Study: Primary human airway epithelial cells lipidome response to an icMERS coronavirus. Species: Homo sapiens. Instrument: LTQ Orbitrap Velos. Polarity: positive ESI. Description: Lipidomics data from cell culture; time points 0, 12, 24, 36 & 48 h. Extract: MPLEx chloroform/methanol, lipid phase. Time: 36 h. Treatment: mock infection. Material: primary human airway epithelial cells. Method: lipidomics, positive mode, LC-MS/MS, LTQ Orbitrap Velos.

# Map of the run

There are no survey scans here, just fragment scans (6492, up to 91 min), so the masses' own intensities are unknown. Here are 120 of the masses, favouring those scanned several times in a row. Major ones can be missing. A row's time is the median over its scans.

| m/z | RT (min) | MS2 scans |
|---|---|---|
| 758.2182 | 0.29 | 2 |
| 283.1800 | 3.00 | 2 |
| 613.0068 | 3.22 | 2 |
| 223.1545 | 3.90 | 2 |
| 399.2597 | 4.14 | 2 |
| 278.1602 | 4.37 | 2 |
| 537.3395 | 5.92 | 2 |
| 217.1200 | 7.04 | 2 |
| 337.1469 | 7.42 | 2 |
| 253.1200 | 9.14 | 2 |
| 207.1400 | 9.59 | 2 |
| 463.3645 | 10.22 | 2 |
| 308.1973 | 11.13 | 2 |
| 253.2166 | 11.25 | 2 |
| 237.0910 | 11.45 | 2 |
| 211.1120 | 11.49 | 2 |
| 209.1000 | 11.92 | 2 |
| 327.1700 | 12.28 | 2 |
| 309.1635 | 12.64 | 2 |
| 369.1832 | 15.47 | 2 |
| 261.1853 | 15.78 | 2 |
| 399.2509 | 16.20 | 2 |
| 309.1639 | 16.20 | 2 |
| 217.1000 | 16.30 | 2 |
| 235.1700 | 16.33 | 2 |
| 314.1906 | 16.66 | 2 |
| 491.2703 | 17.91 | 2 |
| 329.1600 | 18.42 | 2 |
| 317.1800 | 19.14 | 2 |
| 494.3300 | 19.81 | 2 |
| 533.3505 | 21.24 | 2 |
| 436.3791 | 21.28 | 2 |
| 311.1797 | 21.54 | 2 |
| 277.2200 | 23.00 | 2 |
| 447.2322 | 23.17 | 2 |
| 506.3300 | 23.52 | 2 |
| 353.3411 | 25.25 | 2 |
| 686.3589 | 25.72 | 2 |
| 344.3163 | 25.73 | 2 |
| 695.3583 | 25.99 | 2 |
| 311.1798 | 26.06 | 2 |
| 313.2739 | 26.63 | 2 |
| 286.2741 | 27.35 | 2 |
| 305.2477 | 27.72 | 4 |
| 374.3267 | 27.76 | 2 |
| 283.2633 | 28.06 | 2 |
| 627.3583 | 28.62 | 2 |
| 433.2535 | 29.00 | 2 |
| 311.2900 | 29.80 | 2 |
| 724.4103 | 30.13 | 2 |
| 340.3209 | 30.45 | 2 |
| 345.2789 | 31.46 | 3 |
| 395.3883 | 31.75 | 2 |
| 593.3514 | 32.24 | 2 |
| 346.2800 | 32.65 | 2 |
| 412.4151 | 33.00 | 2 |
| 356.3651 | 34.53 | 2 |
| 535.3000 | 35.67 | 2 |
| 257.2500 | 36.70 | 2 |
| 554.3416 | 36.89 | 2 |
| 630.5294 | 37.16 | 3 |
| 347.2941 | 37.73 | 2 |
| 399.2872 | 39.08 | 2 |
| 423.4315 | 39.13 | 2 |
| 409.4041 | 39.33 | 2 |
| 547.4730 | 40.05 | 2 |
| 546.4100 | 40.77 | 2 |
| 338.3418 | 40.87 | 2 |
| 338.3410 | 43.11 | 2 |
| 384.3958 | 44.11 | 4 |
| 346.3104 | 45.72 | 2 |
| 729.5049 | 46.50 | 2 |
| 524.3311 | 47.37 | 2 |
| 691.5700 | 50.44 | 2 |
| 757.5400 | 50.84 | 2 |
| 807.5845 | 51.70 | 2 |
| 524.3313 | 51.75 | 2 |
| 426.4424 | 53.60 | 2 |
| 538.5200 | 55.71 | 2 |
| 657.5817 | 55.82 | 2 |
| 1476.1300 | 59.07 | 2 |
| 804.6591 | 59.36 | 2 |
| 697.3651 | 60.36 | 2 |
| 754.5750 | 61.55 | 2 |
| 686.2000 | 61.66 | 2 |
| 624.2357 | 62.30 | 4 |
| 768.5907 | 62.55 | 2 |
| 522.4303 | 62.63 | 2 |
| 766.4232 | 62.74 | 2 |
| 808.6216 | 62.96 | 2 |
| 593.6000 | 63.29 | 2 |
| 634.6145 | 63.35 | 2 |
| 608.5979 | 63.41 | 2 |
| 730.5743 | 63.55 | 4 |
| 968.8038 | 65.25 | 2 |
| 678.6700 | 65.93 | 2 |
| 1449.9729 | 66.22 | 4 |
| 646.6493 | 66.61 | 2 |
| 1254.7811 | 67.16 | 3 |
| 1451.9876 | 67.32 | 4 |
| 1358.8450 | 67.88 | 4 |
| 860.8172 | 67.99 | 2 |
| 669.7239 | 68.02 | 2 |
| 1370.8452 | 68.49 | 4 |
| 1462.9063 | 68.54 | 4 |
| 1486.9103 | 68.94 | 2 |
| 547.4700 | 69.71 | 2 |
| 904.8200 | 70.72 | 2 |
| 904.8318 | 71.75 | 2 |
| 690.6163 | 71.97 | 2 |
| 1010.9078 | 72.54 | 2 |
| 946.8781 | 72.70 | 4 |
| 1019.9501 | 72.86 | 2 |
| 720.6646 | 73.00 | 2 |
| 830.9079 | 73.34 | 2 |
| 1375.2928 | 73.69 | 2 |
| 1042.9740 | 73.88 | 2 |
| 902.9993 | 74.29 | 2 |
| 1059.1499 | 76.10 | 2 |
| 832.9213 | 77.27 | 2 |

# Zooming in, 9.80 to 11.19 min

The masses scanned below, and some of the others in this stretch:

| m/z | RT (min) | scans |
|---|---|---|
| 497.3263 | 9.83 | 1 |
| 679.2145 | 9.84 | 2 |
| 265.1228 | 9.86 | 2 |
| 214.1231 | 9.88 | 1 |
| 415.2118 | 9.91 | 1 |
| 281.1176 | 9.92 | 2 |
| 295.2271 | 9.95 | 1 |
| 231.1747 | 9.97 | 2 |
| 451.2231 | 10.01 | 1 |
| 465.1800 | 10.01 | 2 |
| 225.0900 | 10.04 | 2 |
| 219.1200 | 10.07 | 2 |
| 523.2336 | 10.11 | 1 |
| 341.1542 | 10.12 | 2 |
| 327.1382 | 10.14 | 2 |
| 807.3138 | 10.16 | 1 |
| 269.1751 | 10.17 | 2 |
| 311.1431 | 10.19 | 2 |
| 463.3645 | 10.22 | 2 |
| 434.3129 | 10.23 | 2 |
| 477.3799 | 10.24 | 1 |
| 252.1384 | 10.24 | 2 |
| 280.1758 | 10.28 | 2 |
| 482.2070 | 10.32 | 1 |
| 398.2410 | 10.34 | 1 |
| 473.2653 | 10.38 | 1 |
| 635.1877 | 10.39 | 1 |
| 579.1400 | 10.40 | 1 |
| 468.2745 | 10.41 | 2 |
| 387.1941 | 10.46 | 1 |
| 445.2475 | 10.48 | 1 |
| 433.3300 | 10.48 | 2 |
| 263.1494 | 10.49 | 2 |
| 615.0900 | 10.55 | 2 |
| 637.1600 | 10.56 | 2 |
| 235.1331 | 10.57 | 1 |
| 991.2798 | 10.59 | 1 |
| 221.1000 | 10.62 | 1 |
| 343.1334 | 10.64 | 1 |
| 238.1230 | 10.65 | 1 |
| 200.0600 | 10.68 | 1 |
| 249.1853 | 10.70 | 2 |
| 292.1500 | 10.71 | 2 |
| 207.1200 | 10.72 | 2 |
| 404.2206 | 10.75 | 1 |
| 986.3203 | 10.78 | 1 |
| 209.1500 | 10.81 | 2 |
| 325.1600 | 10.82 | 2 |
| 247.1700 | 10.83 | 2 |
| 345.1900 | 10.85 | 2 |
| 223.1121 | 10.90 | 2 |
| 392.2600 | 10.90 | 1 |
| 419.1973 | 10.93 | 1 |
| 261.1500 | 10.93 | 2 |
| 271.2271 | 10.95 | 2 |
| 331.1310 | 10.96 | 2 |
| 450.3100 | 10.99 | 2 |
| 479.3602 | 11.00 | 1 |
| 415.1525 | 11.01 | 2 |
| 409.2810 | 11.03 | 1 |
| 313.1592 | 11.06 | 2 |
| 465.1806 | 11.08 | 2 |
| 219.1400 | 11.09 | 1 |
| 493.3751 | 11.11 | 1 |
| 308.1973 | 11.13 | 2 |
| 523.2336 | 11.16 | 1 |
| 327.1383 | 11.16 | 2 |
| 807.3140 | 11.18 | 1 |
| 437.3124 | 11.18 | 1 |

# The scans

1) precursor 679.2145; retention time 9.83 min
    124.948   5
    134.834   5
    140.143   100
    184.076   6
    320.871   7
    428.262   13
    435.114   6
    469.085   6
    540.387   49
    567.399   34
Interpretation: Tentative composition C34H35N2O13+. This ion alone may not settle the call.
Peak assignments: 140.143 C9H18N+; 184.076 C12H10NO+; 435.114 C17H23O13+

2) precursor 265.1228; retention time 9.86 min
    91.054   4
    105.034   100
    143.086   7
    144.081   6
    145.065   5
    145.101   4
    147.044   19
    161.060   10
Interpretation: The ion is best explained as C18H17O2+.
Peak assignments: 91.054 C7H7+; 105.034 C7H5O+; 143.086 C11H11+; 145.065 C10H9O+; 145.101 C11H13+; 147.044 C9H7O2+; 161.060 C10H9O2+

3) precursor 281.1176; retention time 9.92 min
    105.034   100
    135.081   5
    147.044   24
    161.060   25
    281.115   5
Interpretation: Composition C18H17O3+; not identified further.
Peak assignments: 105.034 C7H5O+; 135.081 C9H11O+; 147.044 C9H7O2+; 161.060 C10H9O2+; 281.115 precursor

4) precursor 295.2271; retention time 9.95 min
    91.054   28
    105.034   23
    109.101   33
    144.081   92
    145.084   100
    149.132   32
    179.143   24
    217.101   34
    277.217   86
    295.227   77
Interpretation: Composition C18H31O3+; not identified further.
Peak assignments: 91.054 C7H7+; 105.034 C7H5O+; 109.101 C8H13+; 149.132 C11H17+; 179.143 C12H19O+; 277.217 C18H29O2+; 295.227 precursor

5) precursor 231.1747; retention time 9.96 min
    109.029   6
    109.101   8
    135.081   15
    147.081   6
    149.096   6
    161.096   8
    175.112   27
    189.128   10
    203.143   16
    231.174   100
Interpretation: Composition C16H23O+; not identified further.
Peak assignments: 109.101 C8H13+; 135.081 C9H11O+; 147.081 C10H11O+; 149.096 C10H13O+; 161.096 C11H13O+; 175.112 C12H15O+; 189.128 C13H17O+; 203.143 C14H19O+; 231.174 precursor

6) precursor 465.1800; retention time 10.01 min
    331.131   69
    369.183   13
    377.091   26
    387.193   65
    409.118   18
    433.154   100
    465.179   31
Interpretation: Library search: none. Tentative formulas, best first: C21H29N4O6S+, score 0.39. Losses from the precursor: CH4O to 433.154, C4H8 to 409.118.

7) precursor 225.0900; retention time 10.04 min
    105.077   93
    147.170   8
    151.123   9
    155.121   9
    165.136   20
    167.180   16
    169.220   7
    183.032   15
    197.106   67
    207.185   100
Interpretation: Composition C15H13O2+; not identified further. A better scan would help confirm this. Some main peaks are unassigned, so the spectrum may be mixed.

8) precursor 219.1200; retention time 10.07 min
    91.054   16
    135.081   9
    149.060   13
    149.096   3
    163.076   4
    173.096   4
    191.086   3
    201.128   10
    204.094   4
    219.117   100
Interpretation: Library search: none. No confident formula. By mass alone: 91.054 C7H7+.

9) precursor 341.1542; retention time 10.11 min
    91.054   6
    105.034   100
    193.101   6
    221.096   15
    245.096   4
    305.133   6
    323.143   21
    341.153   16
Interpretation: Tentative composition C24H21O2+.
Peak assignments: 91.054 C7H7+; 105.034 C7H5O+; 193.101 C15H13+; 221.096 C16H13O+; 245.096 C18H13O+; 305.133 C24H17+; 323.143 C24H19O+; 341.153 precursor

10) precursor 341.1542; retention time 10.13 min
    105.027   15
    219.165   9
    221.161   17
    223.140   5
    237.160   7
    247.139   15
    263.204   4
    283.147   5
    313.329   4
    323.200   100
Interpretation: Tentative composition C24H21O2+. A better scan would help confirm this. Some main peaks are unassigned, so the spectrum may be mixed.

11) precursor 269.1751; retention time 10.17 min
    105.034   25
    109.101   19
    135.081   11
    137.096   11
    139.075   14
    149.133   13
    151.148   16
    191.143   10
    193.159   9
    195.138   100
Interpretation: Likely formula C15H24O4 ([M+H]+, ion C15H25O4+).
Peak assignments: 105.034 C7H5O+; 109.101 C8H13+; 135.081 C9H11O+; 137.096 C9H13O+; 139.075 C8H11O2+; 149.133 C11H17+; 151.148 C11H19+; 191.143 C13H19O+; 193.159 C13H21O+; 195.138 C12H19O2+

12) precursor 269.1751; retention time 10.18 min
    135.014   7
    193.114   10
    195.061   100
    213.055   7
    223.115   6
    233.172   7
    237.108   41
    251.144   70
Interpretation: Composition C15H25O4+; not identified further. A better scan would help confirm this. Some main peaks are unassigned, so the spectrum may be mixed.

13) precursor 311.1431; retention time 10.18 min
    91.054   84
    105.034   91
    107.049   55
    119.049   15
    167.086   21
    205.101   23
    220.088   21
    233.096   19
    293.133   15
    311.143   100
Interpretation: Composition C23H19O+; not identified further.
Peak assignments: 91.054 C7H7+; 105.034 C7H5O+; 107.049 C7H7O+; 119.049 C8H7O+; 167.086 C13H11+; 205.101 C16H13+; 220.088 C16H12O+•; 233.096 C17H13O+; 293.133 C23H17+; 311.143 precursor

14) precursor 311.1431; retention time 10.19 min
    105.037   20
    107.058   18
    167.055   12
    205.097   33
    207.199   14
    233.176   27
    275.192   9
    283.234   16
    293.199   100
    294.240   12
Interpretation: Composition C23H19O+; not identified further. A better scan would help confirm this. Some main peaks are unassigned, so the spectrum may be mixed.

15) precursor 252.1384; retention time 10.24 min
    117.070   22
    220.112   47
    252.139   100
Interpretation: Composition C17H18NO+; not identified further.
Peak assignments: 117.070 C9H9+; 220.112 C16H14N+; 252.139 precursor

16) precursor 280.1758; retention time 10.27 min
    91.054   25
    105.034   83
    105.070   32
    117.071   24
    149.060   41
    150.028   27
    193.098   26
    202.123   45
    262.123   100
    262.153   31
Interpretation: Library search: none. No confident formula.

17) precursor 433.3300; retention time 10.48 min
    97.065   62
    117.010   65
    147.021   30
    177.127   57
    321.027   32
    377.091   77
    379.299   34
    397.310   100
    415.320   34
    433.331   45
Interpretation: Tentative composition C27H45O4+.
Peak assignments: 97.065 C6H9O+; 177.127 C12H17O+; 379.299 C27H39O+; 397.310 C27H41O2+; 415.320 C27H43O3+; 433.331 precursor

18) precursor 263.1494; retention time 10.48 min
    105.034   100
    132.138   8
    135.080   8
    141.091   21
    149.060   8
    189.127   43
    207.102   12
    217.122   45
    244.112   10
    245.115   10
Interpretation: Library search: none. No confident formula. By mass alone: 141.091 C8H13O2+, 132.138 C7H18NO+.

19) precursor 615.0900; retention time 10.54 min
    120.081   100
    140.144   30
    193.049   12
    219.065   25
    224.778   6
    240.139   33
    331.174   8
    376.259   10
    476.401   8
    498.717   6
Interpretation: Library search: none. No confident formula. By mass alone: 140.144 C9H18N+, 120.081 C8H10N+.

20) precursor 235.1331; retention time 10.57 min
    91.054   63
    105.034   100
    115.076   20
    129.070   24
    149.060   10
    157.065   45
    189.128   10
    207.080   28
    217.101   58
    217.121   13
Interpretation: Likely formula C14H18O3 ([M+H]+, ion C14H19O3+).
Peak assignments: 91.054 C7H7+; 105.034 C7H5O+; 115.076 C6H11O2+; 129.070 C10H9+; 149.060 C9H9O2+; 157.065 C11H9O+; 189.128 C13H17O+
Ranked candidates for C14H18O3 [M+H]+: O=C(O)C(O)(c1ccccc1)C1CCCCC1 (13%); other (87%)

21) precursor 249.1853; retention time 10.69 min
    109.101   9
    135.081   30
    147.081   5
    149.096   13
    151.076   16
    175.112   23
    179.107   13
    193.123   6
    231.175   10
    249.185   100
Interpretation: Composition C16H25O2+; not identified further.
Peak assignments: 109.101 C8H13+; 135.081 C9H11O+; 147.081 C10H11O+; 149.096 C10H13O+; 151.076 C9H11O2+; 175.112 C12H15O+; 179.107 C11H15O2+; 193.123 C12H17O2+; 231.175 C16H23O+; 249.185 precursor

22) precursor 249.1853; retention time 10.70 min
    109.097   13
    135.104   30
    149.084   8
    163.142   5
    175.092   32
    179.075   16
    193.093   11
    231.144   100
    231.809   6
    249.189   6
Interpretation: Composition C16H25O2+; not identified further. A better scan would help confirm this. Some main peaks are unassigned, so the spectrum may be mixed.

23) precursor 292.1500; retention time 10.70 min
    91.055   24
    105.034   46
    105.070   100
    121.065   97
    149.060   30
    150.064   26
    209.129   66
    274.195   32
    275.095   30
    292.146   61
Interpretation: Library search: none. Tentative formulas, best first: C11H22N3O6+, score 0.29. By mass alone: 121.065 C8H9O+, 105.070 C8H9+, 91.055 C7H7+.

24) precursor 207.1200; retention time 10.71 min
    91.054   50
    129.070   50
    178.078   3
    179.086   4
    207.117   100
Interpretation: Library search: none. Tentative formulas, best first: C13H19S+, score 0.36. By mass alone: 91.054 C7H7+.

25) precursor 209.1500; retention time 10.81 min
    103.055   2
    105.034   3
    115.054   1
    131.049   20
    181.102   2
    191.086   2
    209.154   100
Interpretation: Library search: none. No confident formula.

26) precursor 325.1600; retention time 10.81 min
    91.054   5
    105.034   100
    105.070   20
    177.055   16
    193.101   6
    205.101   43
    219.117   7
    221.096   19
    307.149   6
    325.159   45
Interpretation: Composition C24H21O+; not identified further.
Peak assignments: 91.054 C7H7+; 105.034 C7H5O+; 105.070 C8H9+; 193.101 C15H13+; 205.101 C16H13+; 219.117 C17H15+; 221.096 C16H13O+; 307.149 C24H19+; 325.159 precursor

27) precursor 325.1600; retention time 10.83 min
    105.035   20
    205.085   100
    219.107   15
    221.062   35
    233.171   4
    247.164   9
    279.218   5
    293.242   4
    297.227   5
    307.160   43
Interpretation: Composition C24H21O+; not identified further. A better scan would help confirm this. Some main peaks are unassigned, so the spectrum may be mixed.

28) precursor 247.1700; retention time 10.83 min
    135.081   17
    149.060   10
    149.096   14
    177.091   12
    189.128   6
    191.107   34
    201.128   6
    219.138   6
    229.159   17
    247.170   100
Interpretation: Composition C16H23O2+; not identified further.
Peak assignments: 135.081 C9H11O+; 149.060 C9H9O2+; 149.096 C10H13O+; 177.091 C11H13O2+; 189.128 C13H17O+; 191.107 C12H15O2+; 201.128 C14H17O+; 219.138 C14H19O2+; 229.159 C16H21O+; 247.170 precursor

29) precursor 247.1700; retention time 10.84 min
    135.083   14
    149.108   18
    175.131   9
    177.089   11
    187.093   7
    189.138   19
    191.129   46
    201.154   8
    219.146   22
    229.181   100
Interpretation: Composition C16H23O2+; not identified further. A better scan would help confirm this. Some main peaks are unassigned, so the spectrum may be mixed.

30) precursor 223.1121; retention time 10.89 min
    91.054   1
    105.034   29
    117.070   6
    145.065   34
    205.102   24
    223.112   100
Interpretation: Composition C16H15O+; not identified further.
Peak assignments: 91.054 C7H7+; 105.034 C7H5O+; 117.070 C9H9+; 145.065 C10H9O+; 205.102 C16H13+; 223.112 precursor

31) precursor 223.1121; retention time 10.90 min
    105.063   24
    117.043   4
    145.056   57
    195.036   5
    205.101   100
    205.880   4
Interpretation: Likely formula C16H14O ([M+H]+, ion C16H15O+). A better scan would help confirm this.
Peak assignments: 205.101 C16H13+
Ranked candidates for C16H14O [M+H]+: Dypnone, CC(=CC(=O)c1ccccc1)c1ccccc1 (24%); 2-methyl-1,3-diphenylprop-2-en-1-one, CC(=Cc1ccccc1)C(=O)c1ccccc1 (3%); other (73%)

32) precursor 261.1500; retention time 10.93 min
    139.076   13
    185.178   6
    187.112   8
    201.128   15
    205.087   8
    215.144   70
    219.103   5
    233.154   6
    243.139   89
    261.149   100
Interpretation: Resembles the [M+H-H2O]+ spectrum of parthenolide (C=C1C(=O)OC2C1CCC(C)=CCCC1(C)OC21, m/z 231.1380); the precursor differs by +CH2O. That gives C16H21O3+. The link is tentative.
Peak assignments: 187.112 C13H15O+; 201.128 C14H17O+; 205.087 C12H13O3+; 215.144 C15H19O+; 219.103 C13H15O3+; 233.154 C15H21O2+; 243.139 C16H19O2+; 261.149 precursor

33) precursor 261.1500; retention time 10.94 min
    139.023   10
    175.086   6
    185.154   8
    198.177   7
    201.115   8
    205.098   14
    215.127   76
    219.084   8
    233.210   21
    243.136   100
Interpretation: Composition C16H21O3+; not identified further. A better scan would help confirm this. Some main peaks are unassigned, so the spectrum may be mixed.

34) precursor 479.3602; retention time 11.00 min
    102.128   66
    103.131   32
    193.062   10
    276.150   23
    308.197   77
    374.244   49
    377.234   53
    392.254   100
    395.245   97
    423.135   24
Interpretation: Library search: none. No confident formula. By mass alone: 102.128 C6H16N+.

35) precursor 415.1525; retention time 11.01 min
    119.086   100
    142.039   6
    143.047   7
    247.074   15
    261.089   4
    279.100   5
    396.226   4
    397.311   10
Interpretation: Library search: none. Tentative formulas, best first: C19H28O8P+, score 0.45; C24H24NaO5+, score 0.21. By mass alone: 119.086 C9H11+.

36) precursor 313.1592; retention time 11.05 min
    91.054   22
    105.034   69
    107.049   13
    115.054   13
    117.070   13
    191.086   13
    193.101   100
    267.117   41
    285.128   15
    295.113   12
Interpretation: Likely formula C23H20O ([M+H]+, ion C23H21O+).
Peak assignments: 91.054 C7H7+; 105.034 C7H5O+; 107.049 C7H7O+; 115.054 C9H7+; 117.070 C9H9+; 191.086 C15H11+; 193.101 C15H13+; 267.117 C21H15+; 285.128 C21H17O+
Ranked candidates for C23H20O [M+H]+: 1,3,5-triphenylpent-4-en-1-one, O=C(CC(C=Cc1ccccc1)c1ccccc1)c1ccccc1 (10%); other (90%)

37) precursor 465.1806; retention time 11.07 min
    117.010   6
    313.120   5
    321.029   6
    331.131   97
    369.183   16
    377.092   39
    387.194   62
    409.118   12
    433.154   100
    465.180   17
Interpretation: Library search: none. Tentative formulas, best first: C20H35O8P2+, score 0.56. The first would be C20H34O8P2 as [M+H]+. Under C20H35O8P2+: assigned product ions: 433.154 C19H31O7P2+, 409.118 C16H27O8P2+, 377.092 C15H23O7P2+, 369.183 C19H30O5P+, 321.029 C11H15O7P2+, 313.120 C15H22O5P+. Losses from the precursor: CH4O to 433.154, C4H8 to 409.118.

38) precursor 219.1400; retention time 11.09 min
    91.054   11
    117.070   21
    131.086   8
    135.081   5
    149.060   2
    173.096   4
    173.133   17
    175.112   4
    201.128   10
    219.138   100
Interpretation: Likely formula C14H18O2 ([M+H]+, ion C14H19O2+).
Peak assignments: 91.054 C7H7+; 117.070 C9H9+; 131.086 C10H11+; 135.081 C9H11O+; 149.060 C9H9O2+; 173.096 C12H13O+; 173.133 C13H17+; 175.112 C12H15O+; 201.128 C14H17O+; 219.138 precursor

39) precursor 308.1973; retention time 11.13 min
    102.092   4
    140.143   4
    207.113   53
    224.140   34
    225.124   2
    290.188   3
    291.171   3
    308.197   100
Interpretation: Composition C16H26N3O3+; not identified further.
Peak assignments: 102.092 C5H12NO+; 140.143 C9H18N+; 207.113 C11H15N2O2+; 224.140 C11H18N3O2+; 225.124 C11H17N2O3+; 290.188 C16H24N3O2+; 291.171 C16H23N2O3+; 308.197 precursor

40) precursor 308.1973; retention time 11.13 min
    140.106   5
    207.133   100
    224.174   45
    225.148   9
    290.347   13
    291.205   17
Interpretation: Composition C16H26N3O3+; not identified further. A better scan would help confirm this. Some main peaks are unassigned, so the spectrum may be mixed.

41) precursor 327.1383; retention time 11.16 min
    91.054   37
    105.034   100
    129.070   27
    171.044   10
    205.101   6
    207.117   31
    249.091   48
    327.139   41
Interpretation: Likely formula C23H18O2 ([M+H]+, ion C23H19O2+).
Peak assignments: 91.054 C7H7+; 105.034 C7H5O+; 129.070 C10H9+; 171.044 C11H7O2+; 205.101 C16H13+; 207.117 C16H15+; 249.091 C17H13O2+; 327.139 precursor
Ranked candidates for C23H18O2 [M+H]+: (2,5-diphenyl-2,3-dihydrofuran-4-yl)-phenylmethanone, O=C(C1=C(c2ccccc2)OC(c2ccccc2)C1)c1ccccc1 (10%); (2-benzoyl-3-phenylcyclopropyl)-phenylmethanone, O=C(c1ccccc1)C1C(C(=O)c2ccccc2)C1c1ccccc1 (8%); (1-benzoyl-2-phenylcyclopropyl)-phenylmethanone, O=C(c1ccccc1)C1(C(=O)c2ccccc2)CC1c1ccccc1 (5%); other (77%)

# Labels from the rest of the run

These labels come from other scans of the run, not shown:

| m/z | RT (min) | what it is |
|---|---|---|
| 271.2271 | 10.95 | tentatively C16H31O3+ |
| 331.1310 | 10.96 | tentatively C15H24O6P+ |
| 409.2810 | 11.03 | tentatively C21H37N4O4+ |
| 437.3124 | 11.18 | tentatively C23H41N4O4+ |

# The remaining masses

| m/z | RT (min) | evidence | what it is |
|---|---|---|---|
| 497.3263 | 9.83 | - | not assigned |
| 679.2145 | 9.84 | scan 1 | tentatively C34H35N2O13+ |
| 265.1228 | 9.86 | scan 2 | C18H17O2+ |
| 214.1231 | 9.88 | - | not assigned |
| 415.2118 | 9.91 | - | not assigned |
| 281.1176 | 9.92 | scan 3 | C18H17O3+ |
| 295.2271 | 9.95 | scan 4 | C18H31O3+ |
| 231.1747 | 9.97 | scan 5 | C16H23O+ |
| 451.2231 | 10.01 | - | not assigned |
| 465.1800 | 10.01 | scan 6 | not assigned |
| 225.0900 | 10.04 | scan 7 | probably C15H13O2+ (the spectrum may be mixed) |
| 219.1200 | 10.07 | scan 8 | not assigned |
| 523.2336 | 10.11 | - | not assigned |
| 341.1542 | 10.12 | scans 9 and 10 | tentatively C24H21O2+ |
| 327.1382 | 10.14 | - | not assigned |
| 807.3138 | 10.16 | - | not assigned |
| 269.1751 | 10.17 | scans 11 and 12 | probably C15H24O4 [M+H]+ |
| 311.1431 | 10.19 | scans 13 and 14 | C23H19O+ |
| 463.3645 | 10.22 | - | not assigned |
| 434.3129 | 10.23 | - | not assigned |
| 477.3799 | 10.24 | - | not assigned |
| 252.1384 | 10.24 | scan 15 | C17H18NO+ |
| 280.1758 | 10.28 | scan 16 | not assigned |
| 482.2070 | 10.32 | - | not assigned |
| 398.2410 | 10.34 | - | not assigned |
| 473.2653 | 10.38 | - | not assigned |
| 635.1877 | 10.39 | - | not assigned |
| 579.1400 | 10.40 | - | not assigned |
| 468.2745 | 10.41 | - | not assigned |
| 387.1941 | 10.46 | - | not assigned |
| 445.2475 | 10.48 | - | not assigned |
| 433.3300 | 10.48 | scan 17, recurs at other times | tentatively C27H45O4+ (perhaps background, or a peak's tail) |
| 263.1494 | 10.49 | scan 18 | not assigned |
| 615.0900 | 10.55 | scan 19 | not assigned |
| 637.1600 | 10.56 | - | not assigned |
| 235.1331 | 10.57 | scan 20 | probably C14H18O3 [M+H]+ |
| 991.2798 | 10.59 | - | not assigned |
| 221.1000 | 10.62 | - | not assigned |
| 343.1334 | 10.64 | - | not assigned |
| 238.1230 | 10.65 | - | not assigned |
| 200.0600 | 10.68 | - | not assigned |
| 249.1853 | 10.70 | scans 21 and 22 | C16H25O2+ |
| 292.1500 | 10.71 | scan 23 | not assigned |
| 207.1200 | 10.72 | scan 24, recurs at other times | not assigned (perhaps background, or a peak's tail) |
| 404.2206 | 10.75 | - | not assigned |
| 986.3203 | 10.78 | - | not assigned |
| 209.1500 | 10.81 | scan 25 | not assigned |
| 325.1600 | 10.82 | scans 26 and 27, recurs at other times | C24H21O+ (perhaps background, or a peak's tail) |
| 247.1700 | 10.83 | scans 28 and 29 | C16H23O2+ |
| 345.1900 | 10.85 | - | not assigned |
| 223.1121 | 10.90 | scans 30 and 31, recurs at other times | probably C16H14O [M+H]+ (perhaps background, or a peak's tail) |
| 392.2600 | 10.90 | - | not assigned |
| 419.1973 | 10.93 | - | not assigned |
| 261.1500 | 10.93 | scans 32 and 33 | C16H21O3+ |
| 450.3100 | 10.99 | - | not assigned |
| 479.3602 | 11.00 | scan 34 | not assigned |
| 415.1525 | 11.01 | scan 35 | not assigned |
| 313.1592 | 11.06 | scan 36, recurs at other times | probably C23H20O [M+H]+ (perhaps background, or a peak's tail) |
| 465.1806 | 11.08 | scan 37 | not assigned |
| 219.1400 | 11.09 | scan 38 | probably C14H18O2 [M+H]+ |
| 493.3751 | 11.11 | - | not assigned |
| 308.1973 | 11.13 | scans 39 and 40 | C16H26N3O3+ |
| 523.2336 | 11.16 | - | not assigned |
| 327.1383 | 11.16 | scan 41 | probably C23H18O2 [M+H]+ |
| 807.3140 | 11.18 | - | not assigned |